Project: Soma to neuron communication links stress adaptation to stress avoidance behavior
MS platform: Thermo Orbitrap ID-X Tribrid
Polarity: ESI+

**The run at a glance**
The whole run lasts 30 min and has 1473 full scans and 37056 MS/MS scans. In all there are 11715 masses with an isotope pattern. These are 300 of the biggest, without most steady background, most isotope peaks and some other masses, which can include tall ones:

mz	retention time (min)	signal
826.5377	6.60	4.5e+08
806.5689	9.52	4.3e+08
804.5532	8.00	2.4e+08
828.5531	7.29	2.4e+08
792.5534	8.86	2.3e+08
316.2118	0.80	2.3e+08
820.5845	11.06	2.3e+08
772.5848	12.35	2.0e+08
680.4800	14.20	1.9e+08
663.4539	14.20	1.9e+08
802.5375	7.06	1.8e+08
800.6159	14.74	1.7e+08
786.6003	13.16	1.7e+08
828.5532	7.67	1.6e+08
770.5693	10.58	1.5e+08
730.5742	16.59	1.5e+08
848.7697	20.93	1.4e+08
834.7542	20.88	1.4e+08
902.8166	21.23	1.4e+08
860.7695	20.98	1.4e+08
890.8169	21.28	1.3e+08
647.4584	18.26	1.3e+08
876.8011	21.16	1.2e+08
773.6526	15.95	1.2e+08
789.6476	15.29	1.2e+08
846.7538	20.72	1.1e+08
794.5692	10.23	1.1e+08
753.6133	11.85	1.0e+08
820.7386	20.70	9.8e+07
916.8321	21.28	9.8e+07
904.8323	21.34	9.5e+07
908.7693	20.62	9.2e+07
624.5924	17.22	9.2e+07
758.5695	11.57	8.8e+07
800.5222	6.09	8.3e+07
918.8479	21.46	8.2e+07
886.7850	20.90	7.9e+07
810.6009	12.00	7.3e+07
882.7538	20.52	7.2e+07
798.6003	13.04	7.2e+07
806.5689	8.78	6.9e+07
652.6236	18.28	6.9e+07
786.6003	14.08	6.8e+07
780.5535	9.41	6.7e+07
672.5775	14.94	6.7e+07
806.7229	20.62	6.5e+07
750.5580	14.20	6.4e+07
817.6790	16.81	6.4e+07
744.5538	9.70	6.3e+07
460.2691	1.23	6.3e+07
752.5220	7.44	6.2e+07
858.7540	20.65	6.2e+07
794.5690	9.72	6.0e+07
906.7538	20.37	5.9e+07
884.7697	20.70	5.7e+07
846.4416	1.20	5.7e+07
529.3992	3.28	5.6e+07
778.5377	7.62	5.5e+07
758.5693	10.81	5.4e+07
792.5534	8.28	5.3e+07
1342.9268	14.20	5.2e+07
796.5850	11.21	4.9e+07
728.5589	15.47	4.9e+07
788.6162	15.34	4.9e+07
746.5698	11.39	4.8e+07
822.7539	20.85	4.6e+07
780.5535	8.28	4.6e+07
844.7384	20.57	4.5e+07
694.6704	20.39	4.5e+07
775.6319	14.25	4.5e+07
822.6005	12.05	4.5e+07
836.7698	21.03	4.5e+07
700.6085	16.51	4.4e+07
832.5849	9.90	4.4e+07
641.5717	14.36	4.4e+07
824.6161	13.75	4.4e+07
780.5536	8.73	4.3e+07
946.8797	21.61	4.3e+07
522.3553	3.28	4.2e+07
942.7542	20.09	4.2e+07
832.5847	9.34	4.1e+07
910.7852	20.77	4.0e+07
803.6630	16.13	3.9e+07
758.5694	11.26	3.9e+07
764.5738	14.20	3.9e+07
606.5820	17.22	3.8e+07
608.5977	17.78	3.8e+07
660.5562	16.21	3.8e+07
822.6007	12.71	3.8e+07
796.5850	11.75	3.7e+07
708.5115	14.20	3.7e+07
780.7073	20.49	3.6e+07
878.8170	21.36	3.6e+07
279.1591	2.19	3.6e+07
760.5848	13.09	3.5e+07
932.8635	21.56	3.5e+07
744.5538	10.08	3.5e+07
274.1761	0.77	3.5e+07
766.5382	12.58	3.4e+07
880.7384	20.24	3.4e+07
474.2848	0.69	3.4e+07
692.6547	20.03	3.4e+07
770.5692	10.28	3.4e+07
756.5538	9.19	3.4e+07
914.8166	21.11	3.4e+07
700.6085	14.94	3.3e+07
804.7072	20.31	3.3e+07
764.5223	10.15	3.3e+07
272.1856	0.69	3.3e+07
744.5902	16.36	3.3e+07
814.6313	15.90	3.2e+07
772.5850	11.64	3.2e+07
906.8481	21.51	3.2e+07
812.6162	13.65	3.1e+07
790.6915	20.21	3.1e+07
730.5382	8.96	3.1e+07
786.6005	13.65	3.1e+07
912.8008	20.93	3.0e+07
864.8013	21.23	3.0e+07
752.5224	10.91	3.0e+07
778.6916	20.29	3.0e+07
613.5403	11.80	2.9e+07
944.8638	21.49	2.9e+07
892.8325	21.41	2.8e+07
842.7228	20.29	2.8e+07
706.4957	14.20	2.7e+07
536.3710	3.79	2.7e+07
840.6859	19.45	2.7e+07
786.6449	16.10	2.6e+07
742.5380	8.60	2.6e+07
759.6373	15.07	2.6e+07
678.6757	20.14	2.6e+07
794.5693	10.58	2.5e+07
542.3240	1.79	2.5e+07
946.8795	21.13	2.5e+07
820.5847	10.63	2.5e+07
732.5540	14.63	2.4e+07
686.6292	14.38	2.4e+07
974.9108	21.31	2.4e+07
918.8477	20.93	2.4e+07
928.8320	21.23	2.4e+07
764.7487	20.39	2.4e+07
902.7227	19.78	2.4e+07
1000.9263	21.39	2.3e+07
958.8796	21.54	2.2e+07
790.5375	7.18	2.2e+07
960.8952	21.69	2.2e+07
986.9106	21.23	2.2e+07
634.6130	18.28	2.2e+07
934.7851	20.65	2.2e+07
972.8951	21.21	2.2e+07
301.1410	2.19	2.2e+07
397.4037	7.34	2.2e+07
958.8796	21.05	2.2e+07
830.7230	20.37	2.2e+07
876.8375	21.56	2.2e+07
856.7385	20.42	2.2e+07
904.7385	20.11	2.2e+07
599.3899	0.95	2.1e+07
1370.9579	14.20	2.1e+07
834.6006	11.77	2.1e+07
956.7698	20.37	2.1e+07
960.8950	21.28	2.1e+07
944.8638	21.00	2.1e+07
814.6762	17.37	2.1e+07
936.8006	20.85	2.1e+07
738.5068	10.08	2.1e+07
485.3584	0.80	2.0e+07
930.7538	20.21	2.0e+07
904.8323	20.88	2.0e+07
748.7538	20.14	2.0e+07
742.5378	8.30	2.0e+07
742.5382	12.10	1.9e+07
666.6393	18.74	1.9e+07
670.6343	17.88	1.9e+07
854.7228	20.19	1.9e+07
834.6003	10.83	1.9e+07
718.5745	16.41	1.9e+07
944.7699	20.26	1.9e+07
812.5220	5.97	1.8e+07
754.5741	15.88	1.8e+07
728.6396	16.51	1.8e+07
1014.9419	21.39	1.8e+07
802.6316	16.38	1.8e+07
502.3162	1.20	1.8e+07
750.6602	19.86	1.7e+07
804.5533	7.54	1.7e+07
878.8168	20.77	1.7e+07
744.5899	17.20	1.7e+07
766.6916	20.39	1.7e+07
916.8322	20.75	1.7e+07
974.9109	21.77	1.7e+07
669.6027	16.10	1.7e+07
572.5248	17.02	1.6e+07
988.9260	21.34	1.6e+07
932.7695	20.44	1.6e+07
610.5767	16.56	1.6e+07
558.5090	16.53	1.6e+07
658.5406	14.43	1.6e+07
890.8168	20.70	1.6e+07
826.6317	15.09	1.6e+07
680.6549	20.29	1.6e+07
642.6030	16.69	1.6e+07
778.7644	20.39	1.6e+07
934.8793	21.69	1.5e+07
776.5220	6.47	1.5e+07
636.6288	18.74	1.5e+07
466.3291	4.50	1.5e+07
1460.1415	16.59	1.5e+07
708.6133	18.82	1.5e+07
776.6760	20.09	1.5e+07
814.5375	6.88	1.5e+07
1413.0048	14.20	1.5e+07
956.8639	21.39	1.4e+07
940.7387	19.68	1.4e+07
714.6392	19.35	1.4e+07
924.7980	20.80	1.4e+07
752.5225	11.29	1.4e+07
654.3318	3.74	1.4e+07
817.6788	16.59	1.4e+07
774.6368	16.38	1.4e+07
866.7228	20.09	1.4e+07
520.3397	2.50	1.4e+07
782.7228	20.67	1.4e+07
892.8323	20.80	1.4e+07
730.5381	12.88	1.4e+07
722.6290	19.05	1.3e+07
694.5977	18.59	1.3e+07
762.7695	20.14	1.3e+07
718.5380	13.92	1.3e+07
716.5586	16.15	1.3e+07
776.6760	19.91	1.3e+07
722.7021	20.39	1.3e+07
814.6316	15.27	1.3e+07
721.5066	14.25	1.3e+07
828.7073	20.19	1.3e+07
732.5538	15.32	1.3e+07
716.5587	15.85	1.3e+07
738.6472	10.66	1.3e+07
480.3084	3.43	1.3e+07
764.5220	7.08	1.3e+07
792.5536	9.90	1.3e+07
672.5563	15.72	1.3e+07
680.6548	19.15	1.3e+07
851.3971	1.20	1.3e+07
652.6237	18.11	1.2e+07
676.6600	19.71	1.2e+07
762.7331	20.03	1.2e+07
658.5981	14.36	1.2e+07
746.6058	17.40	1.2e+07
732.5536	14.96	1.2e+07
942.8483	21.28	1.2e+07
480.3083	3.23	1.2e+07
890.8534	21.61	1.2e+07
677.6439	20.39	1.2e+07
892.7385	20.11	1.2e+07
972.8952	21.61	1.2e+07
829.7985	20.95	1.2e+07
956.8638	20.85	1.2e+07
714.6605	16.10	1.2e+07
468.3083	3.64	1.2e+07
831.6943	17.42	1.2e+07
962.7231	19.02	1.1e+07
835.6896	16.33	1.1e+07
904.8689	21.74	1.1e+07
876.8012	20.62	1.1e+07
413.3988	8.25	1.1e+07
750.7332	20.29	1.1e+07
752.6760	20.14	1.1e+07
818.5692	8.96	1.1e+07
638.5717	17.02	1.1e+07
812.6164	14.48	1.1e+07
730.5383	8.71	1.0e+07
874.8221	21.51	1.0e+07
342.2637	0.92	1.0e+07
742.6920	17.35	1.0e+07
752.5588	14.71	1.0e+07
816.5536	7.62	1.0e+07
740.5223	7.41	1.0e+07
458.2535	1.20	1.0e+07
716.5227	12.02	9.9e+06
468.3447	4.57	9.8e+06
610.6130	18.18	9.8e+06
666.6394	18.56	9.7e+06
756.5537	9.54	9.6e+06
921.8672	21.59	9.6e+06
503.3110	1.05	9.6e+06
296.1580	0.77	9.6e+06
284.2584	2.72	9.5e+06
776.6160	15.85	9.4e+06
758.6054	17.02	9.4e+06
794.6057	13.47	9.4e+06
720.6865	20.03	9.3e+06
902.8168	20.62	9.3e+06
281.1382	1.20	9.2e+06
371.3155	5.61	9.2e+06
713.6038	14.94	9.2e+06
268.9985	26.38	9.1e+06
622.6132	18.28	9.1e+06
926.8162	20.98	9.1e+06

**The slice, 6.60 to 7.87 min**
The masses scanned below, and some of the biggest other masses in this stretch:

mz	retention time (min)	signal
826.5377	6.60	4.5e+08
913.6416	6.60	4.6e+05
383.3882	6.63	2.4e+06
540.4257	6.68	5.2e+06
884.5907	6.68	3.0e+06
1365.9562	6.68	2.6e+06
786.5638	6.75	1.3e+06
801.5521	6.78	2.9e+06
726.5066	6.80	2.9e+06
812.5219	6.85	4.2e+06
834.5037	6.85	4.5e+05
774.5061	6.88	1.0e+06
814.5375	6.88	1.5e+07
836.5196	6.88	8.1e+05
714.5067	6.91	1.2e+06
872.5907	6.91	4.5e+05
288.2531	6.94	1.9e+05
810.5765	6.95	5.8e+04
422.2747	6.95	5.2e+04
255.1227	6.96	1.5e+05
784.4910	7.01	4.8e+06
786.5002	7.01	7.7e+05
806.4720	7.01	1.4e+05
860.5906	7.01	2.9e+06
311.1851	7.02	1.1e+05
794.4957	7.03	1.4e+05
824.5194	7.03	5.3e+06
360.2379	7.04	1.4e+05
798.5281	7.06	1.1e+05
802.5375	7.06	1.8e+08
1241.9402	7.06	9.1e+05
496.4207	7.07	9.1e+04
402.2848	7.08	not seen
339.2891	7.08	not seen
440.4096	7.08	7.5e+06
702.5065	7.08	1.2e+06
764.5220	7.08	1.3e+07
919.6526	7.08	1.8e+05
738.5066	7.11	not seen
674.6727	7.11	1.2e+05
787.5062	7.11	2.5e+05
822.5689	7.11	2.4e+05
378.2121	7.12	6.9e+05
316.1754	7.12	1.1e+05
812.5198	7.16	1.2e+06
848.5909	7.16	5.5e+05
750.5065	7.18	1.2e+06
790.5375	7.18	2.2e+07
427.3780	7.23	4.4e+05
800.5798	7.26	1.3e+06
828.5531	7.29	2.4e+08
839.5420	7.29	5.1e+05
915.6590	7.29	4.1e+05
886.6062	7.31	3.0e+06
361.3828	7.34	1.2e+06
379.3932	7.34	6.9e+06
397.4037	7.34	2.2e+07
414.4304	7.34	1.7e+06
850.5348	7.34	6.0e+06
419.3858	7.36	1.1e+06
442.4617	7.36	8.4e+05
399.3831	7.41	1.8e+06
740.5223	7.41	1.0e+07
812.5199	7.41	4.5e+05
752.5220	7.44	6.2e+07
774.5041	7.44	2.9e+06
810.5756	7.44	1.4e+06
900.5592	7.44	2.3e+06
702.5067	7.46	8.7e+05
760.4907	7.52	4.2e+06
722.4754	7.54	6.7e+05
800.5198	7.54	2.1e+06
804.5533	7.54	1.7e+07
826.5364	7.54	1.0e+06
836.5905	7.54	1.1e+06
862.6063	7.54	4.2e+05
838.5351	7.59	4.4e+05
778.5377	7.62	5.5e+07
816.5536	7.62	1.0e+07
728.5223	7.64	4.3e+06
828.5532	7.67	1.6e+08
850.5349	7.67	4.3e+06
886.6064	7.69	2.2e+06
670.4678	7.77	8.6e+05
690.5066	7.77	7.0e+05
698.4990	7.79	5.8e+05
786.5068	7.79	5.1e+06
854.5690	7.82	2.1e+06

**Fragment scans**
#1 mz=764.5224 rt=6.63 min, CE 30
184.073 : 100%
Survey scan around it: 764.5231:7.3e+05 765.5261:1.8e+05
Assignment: Ion formula probably C43H75NO8P+.
Fragment ions: 184.073: C5H15NO4P+

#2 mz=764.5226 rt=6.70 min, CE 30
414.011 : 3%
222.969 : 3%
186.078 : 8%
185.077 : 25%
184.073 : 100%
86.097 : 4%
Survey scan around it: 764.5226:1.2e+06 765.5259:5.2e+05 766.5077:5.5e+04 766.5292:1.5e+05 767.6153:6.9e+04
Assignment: Composition C43H75NO8P+; not identified further. Class: Glycerophospholipids.
Fragment ions: 184.073: C5H15NO4P+

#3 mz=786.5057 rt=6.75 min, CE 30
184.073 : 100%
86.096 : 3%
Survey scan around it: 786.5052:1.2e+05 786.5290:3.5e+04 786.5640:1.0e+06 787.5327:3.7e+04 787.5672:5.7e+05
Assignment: Ion formula probably C43H74NNaO8P+. Class: Glycerophospholipids. The spectrum may be mixed.

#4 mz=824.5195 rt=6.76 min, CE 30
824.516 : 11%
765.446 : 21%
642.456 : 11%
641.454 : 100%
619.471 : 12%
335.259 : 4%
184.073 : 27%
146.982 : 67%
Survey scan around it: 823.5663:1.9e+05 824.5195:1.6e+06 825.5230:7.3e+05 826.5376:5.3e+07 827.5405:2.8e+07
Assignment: Ion C46H76NNaO8P+, likely [M+Na]+ of C46H76NO8P; structure open. Class: Glycerophospholipids.
Fragment ions: 146.982: C2H5NaO4P+ | 619.471: C41H63O4+ | 765.446: C43H67NaO8P+ (C3H9N lost) | 824.516: precursor

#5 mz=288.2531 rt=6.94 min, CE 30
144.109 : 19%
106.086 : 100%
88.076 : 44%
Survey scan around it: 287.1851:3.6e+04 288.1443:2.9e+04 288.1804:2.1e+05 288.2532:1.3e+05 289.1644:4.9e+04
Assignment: Ion C16H34NO3+, likely [M+H]+ of C16H33NO3; structure open. The spectrum may be mixed.
Candidates for C16H33NO3 [M+H]+, with the chance of each: Lauryl diethanolamide, CCCCCCCCCCCC(=O)N(CCO)CCO (0.32) | none of these (0.68)
Fragment ions: 88.076: C4H10NO+ | 106.086: C4H12NO2+

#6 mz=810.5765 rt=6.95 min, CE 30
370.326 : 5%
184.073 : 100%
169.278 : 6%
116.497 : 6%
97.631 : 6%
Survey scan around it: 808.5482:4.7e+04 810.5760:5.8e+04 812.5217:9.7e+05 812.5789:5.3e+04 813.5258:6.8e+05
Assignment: Ion formula probably C44H81N3O8P+. This ion alone may not settle the call.
Fragment ions: 184.073: C5H15NO4P+

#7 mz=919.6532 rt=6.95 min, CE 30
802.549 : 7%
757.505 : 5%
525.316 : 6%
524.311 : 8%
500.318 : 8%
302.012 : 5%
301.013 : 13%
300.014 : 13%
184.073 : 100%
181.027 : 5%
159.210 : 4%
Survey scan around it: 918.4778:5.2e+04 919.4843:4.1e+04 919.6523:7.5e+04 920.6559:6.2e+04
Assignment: Tentatively the lipid PC 44:8;O (C52H88NO9P, [M+NH4]+).
Fragment ions: 184.073: C5H15NO4P+ | 524.311: C28H47NO6P+

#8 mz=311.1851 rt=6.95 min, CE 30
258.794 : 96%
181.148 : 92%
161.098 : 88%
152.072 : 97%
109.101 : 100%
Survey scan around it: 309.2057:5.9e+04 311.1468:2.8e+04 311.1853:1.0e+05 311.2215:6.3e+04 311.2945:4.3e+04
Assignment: Ion formula probably C17H27O5+. This ion alone may not settle the call. Much of the strong signal is not assigned to this ion. The spectrum may be mixed.

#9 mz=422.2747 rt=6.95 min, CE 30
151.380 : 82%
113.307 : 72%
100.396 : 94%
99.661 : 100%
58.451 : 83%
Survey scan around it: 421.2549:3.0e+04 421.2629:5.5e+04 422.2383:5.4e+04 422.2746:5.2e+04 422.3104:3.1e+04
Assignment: Ion formula probably C20H40NO8+. This ion alone may not settle the call. Much of the strong signal is not assigned to this ion. The spectrum may be mixed.

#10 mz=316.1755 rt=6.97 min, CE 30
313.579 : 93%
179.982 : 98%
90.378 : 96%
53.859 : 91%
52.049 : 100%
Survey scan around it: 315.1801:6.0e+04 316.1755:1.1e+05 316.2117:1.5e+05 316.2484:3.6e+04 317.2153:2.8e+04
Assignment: Ion formula probably C15H26NO6+. A better scan would help confirm this. Much of the strong signal is not assigned to this ion. The spectrum may be mixed.

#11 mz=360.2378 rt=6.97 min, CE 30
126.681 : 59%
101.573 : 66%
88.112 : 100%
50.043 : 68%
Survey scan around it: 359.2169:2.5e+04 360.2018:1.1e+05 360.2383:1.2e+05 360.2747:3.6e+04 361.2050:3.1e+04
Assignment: Ion formula probably C18H34NO6+. A better scan would help confirm this. Much of the strong signal is not assigned to this ion. The spectrum may be mixed.

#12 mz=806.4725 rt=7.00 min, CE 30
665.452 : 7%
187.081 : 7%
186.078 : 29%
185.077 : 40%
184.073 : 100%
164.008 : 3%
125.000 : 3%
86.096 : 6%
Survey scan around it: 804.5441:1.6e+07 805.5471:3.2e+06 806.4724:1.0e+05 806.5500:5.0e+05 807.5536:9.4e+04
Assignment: Composition C45H70NNaO8P+; not identified further. Class: Glycerophospholipids. This ion alone may not settle the call.
Fragment ions: 86.096: C5H12N+ | 665.452: C43H62NaO4+

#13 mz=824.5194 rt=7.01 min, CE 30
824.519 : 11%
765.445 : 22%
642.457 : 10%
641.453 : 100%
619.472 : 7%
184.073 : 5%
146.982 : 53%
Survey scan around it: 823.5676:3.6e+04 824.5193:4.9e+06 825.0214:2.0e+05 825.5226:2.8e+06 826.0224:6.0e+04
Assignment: Ion C46H76NNaO8P+, likely [M+Na]+ of C46H76NO8P; structure open. Class: Glycerophospholipids.
Fragment ions: 146.982: C2H5NaO4P+ | 619.472: C41H63O4+ | 765.445: C43H67NaO8P+ (C3H9N lost) | 824.519: precursor

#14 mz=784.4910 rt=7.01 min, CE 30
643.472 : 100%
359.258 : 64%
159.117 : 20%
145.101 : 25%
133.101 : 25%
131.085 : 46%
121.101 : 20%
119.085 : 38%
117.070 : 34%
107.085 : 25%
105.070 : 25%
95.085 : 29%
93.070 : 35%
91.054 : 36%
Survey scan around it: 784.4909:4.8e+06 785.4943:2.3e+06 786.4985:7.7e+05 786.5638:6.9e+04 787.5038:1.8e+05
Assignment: Composition C45H71NO8P+; not identified further. Class: Glycerophospholipids.
Fragment ions: 91.054: C7H7+ | 93.070: C7H9+ | 95.085: C7H11+ | 105.070: C8H9+ | 107.085: C8H11+ | 117.070: C9H9+ | 119.085: C9H11+ | 121.101: C9H13+ | 131.085: C10H11+ | 133.101: C10H13+ | 145.101: C11H13+ | 159.117: C12H15+ | 359.258: C23H35O3+ | 643.472: C43H63O4+

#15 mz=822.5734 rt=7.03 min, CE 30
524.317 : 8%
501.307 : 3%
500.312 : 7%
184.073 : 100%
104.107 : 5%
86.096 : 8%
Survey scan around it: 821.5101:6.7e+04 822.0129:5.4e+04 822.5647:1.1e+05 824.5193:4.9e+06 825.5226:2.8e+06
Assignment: By mass alone: 104.107 C5H14NO+, 86.096 C5H12N+.

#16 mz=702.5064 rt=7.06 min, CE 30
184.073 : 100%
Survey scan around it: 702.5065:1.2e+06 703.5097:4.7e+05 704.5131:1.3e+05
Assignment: Ion C38H73NO8P+, likely [M+H]+ of C38H72NO8P; structure open. Class: Glycerophospholipids.
Fragment ions: 184.073: C5H15NO4P+

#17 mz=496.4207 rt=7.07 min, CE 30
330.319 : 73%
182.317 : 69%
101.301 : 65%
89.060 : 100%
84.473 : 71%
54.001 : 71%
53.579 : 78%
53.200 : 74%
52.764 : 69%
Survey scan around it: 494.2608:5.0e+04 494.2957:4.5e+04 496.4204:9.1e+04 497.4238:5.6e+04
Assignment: Composition C26H58NO7+; not identified further. A better scan would help confirm this. Much of the strong signal is not assigned to this ion.

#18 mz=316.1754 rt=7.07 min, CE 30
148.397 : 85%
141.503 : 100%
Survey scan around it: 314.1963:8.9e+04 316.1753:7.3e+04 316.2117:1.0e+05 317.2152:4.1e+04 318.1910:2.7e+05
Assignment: Ion formula probably C15H26NO6+. A better scan would help confirm this. Much of the strong signal is not assigned to this ion. The spectrum may be mixed.

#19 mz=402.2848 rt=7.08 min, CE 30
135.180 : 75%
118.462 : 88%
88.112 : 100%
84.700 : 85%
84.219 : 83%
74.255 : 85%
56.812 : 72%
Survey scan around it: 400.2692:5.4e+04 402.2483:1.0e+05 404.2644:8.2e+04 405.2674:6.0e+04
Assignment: Ion formula probably C21H40NO6+. A better scan would help confirm this. Much of the strong signal is not assigned to this ion.

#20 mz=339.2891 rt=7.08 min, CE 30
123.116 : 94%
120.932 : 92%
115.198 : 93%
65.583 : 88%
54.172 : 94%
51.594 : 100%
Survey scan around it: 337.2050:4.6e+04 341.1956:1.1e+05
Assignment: Ion formula probably C21H39O3+. May be an in-source fragment. Much of the strong signal is not assigned to this ion.

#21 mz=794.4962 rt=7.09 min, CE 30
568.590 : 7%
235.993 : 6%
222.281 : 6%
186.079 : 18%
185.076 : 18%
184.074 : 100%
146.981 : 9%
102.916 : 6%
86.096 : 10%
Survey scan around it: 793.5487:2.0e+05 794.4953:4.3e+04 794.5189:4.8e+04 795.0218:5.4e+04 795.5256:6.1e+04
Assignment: Ion formula probably C41H74NNaO10P+. This ion alone may not settle the call. The spectrum may be mixed.
Fragment ions: 86.096: C5H12N+ | 146.981: C2H5NaO4P+ | 235.993: C4H8NNaO7P+

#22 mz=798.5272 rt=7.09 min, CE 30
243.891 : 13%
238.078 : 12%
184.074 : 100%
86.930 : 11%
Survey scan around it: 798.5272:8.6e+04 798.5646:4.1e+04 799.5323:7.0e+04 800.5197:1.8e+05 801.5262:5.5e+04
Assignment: Ion formula probably C43H77NO10P+. Class: Glycerophospholipids.
Fragment ions: 184.074: C5H15NO4P+

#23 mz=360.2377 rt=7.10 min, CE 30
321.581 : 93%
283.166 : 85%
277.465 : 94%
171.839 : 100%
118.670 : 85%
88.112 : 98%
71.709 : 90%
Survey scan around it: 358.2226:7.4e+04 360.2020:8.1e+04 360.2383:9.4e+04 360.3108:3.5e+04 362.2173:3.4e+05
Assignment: Ion formula probably C18H34NO6+. A better scan would help confirm this. Much of the strong signal is not assigned to this ion. The spectrum may be mixed.

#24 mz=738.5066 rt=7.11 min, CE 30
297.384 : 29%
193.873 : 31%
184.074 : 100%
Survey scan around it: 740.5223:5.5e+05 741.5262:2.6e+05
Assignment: Ion formula probably C41H73NO8P+.
Fragment ions: 184.074: C5H15NO4P+

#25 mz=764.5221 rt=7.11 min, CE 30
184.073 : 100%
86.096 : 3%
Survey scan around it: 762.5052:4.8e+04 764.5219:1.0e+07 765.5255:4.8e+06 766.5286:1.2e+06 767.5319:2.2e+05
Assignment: Ion formula probably C43H75NO8P+.
Fragment ions: 184.073: C5H15NO4P+

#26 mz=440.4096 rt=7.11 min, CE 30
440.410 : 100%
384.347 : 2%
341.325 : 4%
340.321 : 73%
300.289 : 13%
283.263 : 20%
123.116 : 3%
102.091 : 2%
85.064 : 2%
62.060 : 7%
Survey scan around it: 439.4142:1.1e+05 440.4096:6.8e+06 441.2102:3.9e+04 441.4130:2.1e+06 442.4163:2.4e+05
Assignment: Ion C27H54NO3+, likely [M+H]+ of C27H53NO3; structure open. Class: Fatty Acyls.
Candidates for C27H53NO3 [M+H]+, with the chance of each: CCCCCCCCCCCCCCCC(=O)OCCN1C(C)(C)CC(O)CC1(C)C (in silico) (0.20) | none of these (0.80)
Fragment ions: 62.060: C2H8NO+ | 123.116: C9H15+ | 283.263: C18H35O2+ | 300.289: C18H38NO2+ | 340.321: C21H42NO2+ | 440.410: precursor

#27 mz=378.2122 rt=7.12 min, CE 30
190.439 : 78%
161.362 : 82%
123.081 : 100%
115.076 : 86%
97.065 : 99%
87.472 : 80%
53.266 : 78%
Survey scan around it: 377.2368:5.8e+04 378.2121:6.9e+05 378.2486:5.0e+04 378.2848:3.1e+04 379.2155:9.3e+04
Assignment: Composition C17H32NO8+; not identified further. A better scan would help confirm this. Much of the strong signal is not assigned to this ion.

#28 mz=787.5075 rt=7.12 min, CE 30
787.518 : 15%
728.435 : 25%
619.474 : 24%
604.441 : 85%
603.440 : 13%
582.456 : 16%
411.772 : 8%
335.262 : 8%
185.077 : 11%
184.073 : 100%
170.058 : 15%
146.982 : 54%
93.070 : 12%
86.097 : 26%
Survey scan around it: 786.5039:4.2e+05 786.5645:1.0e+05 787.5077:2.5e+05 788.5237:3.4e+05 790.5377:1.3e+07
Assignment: Ion formula probably C43H74NNaO8P+. Class: Glycerophospholipids. The selected precursor is its M+1 isotope peak.

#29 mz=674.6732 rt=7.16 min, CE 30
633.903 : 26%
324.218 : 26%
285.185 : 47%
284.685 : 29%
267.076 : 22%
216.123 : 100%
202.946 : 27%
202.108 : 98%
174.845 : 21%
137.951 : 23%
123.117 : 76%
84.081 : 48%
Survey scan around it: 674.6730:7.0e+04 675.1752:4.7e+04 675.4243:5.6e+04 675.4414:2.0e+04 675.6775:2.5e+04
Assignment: By mass alone: 123.117 C9H15+, 84.081 C5H10N+. The spectrum may be mixed.

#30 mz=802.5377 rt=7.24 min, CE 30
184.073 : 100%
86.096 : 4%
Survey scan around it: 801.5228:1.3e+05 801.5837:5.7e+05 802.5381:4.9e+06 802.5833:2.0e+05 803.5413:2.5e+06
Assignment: This mass peaks at the same time as that of scan 4, and together they fit one molecule, C46H76NO8P, as [M+Na]+ there and [M+H]+ here. So this ion is probably C46H77NO8P+.
Fragment ions: 184.073: C5H15NO4P+

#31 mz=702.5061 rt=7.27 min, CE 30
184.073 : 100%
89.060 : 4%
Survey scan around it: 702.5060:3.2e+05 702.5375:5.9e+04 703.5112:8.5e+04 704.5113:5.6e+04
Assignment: Likely the lipid PC 30:2 (C38H72NO8P, [M+H]+).
Fragment ions: 184.073: C5H15NO4P+

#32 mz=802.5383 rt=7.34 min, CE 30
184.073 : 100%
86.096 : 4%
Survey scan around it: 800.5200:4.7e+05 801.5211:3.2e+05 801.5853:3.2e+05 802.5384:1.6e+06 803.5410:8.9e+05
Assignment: This mass peaks at the same time as that of scan 4, and the two masses fit one molecule, C46H76NO8P, as [M+Na]+ there and [M+H]+ here. Going by this scan only: Ion formula probably C44H78NNaO8P+. Class: Glycerophospholipids.
Fragment ions: 86.096: C5H12N+

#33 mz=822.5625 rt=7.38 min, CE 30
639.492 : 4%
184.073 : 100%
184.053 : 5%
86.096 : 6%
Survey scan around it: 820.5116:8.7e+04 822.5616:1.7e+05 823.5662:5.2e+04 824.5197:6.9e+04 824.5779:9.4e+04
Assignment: Ion formula probably C44H82NNaO9P+. Class: Glycerophospholipids. This ion alone may not settle the call.
Fragment ions: 86.096: C5H12N+

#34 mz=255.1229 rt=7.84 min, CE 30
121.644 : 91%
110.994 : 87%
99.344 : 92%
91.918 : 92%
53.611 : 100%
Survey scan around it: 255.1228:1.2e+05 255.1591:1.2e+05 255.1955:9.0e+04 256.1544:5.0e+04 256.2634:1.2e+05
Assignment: Ion formula probably C13H19O5+. A better scan would help confirm this. Much of the strong signal is not assigned to this ion. The spectrum may be mixed.

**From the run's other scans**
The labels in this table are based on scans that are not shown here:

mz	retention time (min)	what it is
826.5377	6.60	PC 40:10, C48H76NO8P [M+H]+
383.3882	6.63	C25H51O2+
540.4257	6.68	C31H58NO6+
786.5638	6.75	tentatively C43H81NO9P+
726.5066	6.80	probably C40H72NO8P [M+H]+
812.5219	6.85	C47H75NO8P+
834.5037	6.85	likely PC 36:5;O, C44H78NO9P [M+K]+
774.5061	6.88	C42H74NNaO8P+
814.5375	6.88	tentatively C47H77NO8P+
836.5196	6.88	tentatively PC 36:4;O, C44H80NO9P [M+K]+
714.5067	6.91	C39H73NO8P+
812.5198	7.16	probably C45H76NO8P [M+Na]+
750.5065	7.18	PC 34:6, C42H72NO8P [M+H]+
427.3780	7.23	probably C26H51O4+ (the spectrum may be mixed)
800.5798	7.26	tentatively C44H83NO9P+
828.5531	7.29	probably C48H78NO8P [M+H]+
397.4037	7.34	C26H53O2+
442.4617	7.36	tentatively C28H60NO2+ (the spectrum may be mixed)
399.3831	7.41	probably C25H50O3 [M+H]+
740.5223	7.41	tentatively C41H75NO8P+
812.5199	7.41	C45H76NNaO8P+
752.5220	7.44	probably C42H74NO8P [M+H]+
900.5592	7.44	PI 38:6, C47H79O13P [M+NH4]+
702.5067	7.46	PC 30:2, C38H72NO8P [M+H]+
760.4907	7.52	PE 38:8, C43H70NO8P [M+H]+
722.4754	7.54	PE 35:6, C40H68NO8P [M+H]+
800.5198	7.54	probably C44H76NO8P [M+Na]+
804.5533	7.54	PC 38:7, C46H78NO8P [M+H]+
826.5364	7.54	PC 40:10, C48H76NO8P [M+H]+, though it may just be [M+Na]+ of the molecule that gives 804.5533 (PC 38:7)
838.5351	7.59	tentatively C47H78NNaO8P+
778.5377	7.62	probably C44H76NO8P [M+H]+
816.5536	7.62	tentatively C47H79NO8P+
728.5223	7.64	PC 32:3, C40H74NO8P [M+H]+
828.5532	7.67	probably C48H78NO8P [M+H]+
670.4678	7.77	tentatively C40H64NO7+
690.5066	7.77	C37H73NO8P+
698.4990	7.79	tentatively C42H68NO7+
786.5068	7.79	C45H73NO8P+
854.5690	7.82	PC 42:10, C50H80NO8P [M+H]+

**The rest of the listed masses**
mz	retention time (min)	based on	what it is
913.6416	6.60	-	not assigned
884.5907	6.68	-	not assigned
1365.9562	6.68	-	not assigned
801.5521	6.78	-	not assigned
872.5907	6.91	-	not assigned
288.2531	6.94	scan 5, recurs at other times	probably C16H33NO3 [M+H]+ (the spectrum may be mixed) (perhaps background, or a peak's tail)
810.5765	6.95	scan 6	tentatively C44H81N3O8P+
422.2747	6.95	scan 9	tentatively C20H40NO8+ (the spectrum may be mixed)
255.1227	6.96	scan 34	tentatively C13H19O5+ (the spectrum may be mixed)
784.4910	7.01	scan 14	C45H71NO8P+
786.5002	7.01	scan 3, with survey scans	probably an isotope peak of 784.4910, and not the ion that its scan alone suggests
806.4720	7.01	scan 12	probably C45H70NNaO8P+
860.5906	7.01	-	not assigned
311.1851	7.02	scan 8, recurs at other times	tentatively C17H27O5+ (the spectrum may be mixed) (perhaps background, or a peak's tail)
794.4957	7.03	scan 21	tentatively C41H74NNaO10P+ (the spectrum may be mixed)
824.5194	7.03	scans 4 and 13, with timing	probably [M+Na]+ of the molecule that gives 802.5375 (C46H76NO8P)
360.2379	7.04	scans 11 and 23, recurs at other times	tentatively C18H34NO6+ (the spectrum may be mixed) (perhaps background, or a peak's tail)
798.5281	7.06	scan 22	tentatively C43H77NO10P+
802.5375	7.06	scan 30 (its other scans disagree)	probably C46H76NO8P [M+H]+
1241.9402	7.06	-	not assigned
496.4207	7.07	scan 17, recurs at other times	probably C26H58NO7+ (the spectrum may be mixed) (perhaps background, or a peak's tail)
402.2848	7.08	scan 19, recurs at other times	tentatively C21H40NO6+ (the spectrum may be mixed) (not in the survey scan, so doubtful) (perhaps background, or a peak's tail)
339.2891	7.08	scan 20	tentatively C21H39O3+ (the spectrum may be mixed) (not in the survey scan, so doubtful)
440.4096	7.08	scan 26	probably C27H53NO3 [M+H]+
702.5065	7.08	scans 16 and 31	likely PC 30:2, C38H72NO8P [M+H]+
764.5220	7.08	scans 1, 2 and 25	tentatively C43H75NO8P+
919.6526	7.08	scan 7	tentatively PC 44:8;O, C52H88NO9P [M+NH4]+
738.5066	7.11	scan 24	tentatively C41H73NO8P+ (not in the survey scan, so doubtful)
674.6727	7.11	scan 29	not assigned
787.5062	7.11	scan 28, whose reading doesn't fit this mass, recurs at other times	not assigned (perhaps background, or a peak's tail)
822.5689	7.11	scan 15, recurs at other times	not assigned (perhaps background, or a peak's tail)
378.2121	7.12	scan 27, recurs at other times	probably C17H32NO8+ (the spectrum may be mixed) (perhaps background, or a peak's tail)
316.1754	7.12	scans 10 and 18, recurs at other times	tentatively C15H26NO6+ (the spectrum may be mixed) (perhaps background, or a peak's tail)
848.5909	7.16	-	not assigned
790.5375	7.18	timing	probably [M+H]+ of the molecule that gives 812.5198 (C45H76NO8P)
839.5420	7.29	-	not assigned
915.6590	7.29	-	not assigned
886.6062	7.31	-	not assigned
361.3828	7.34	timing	probably [M+H-2H2O]+ of the molecule that gives 397.4037 (C26H52O2)
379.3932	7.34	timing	probably [M+H-H2O]+ of the molecule that gives 397.4037 (C26H52O2)
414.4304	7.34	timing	probably [M+NH4]+ of the molecule that gives 397.4037 (C26H52O2)
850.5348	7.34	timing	probably [M+Na]+ of the molecule that gives 828.5531 (C48H78NO8P)
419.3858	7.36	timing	probably [M+Na]+ of the molecule that gives 397.4037 (C26H52O2)
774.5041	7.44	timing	probably [M+Na]+ of the molecule that gives 752.5220 (C42H74NO8P)
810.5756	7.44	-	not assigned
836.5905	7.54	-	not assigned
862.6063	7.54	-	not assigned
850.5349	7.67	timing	probably [M+Na]+ of the molecule that gives 828.5532 (C48H78NO8P)
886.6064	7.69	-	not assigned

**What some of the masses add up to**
- At 7.06 min, 2 masses probably come from one molecule, C46H76NO8P: 802.5375 [M+H]+ and 824.5194 [M+Na]+.
- At 7.16 min, 2 masses probably come from one molecule, C45H76NO8P: 812.5198 [M+Na]+ and 790.5375 [M+H]+.
- At 7.29 min, 2 masses probably come from one molecule, C48H78NO8P: 828.5531 [M+H]+ and 850.5348 [M+Na]+.
- At 7.34 min, 5 masses probably come from one molecule, C26H52O2: 397.4037 [M+H]+, 419.3858 [M+Na]+, 414.4304 [M+NH4]+, 379.3932 [M+H-H2O]+ and 361.3828 [M+H-2H2O]+.
- At 7.44 min, 2 masses probably come from one molecule, C42H74NO8P: 752.5220 [M+H]+ and 774.5041 [M+Na]+.
- At 7.67 min, 2 masses probably come from one molecule, C48H78NO8P: 828.5532 [M+H]+ and 850.5349 [M+Na]+.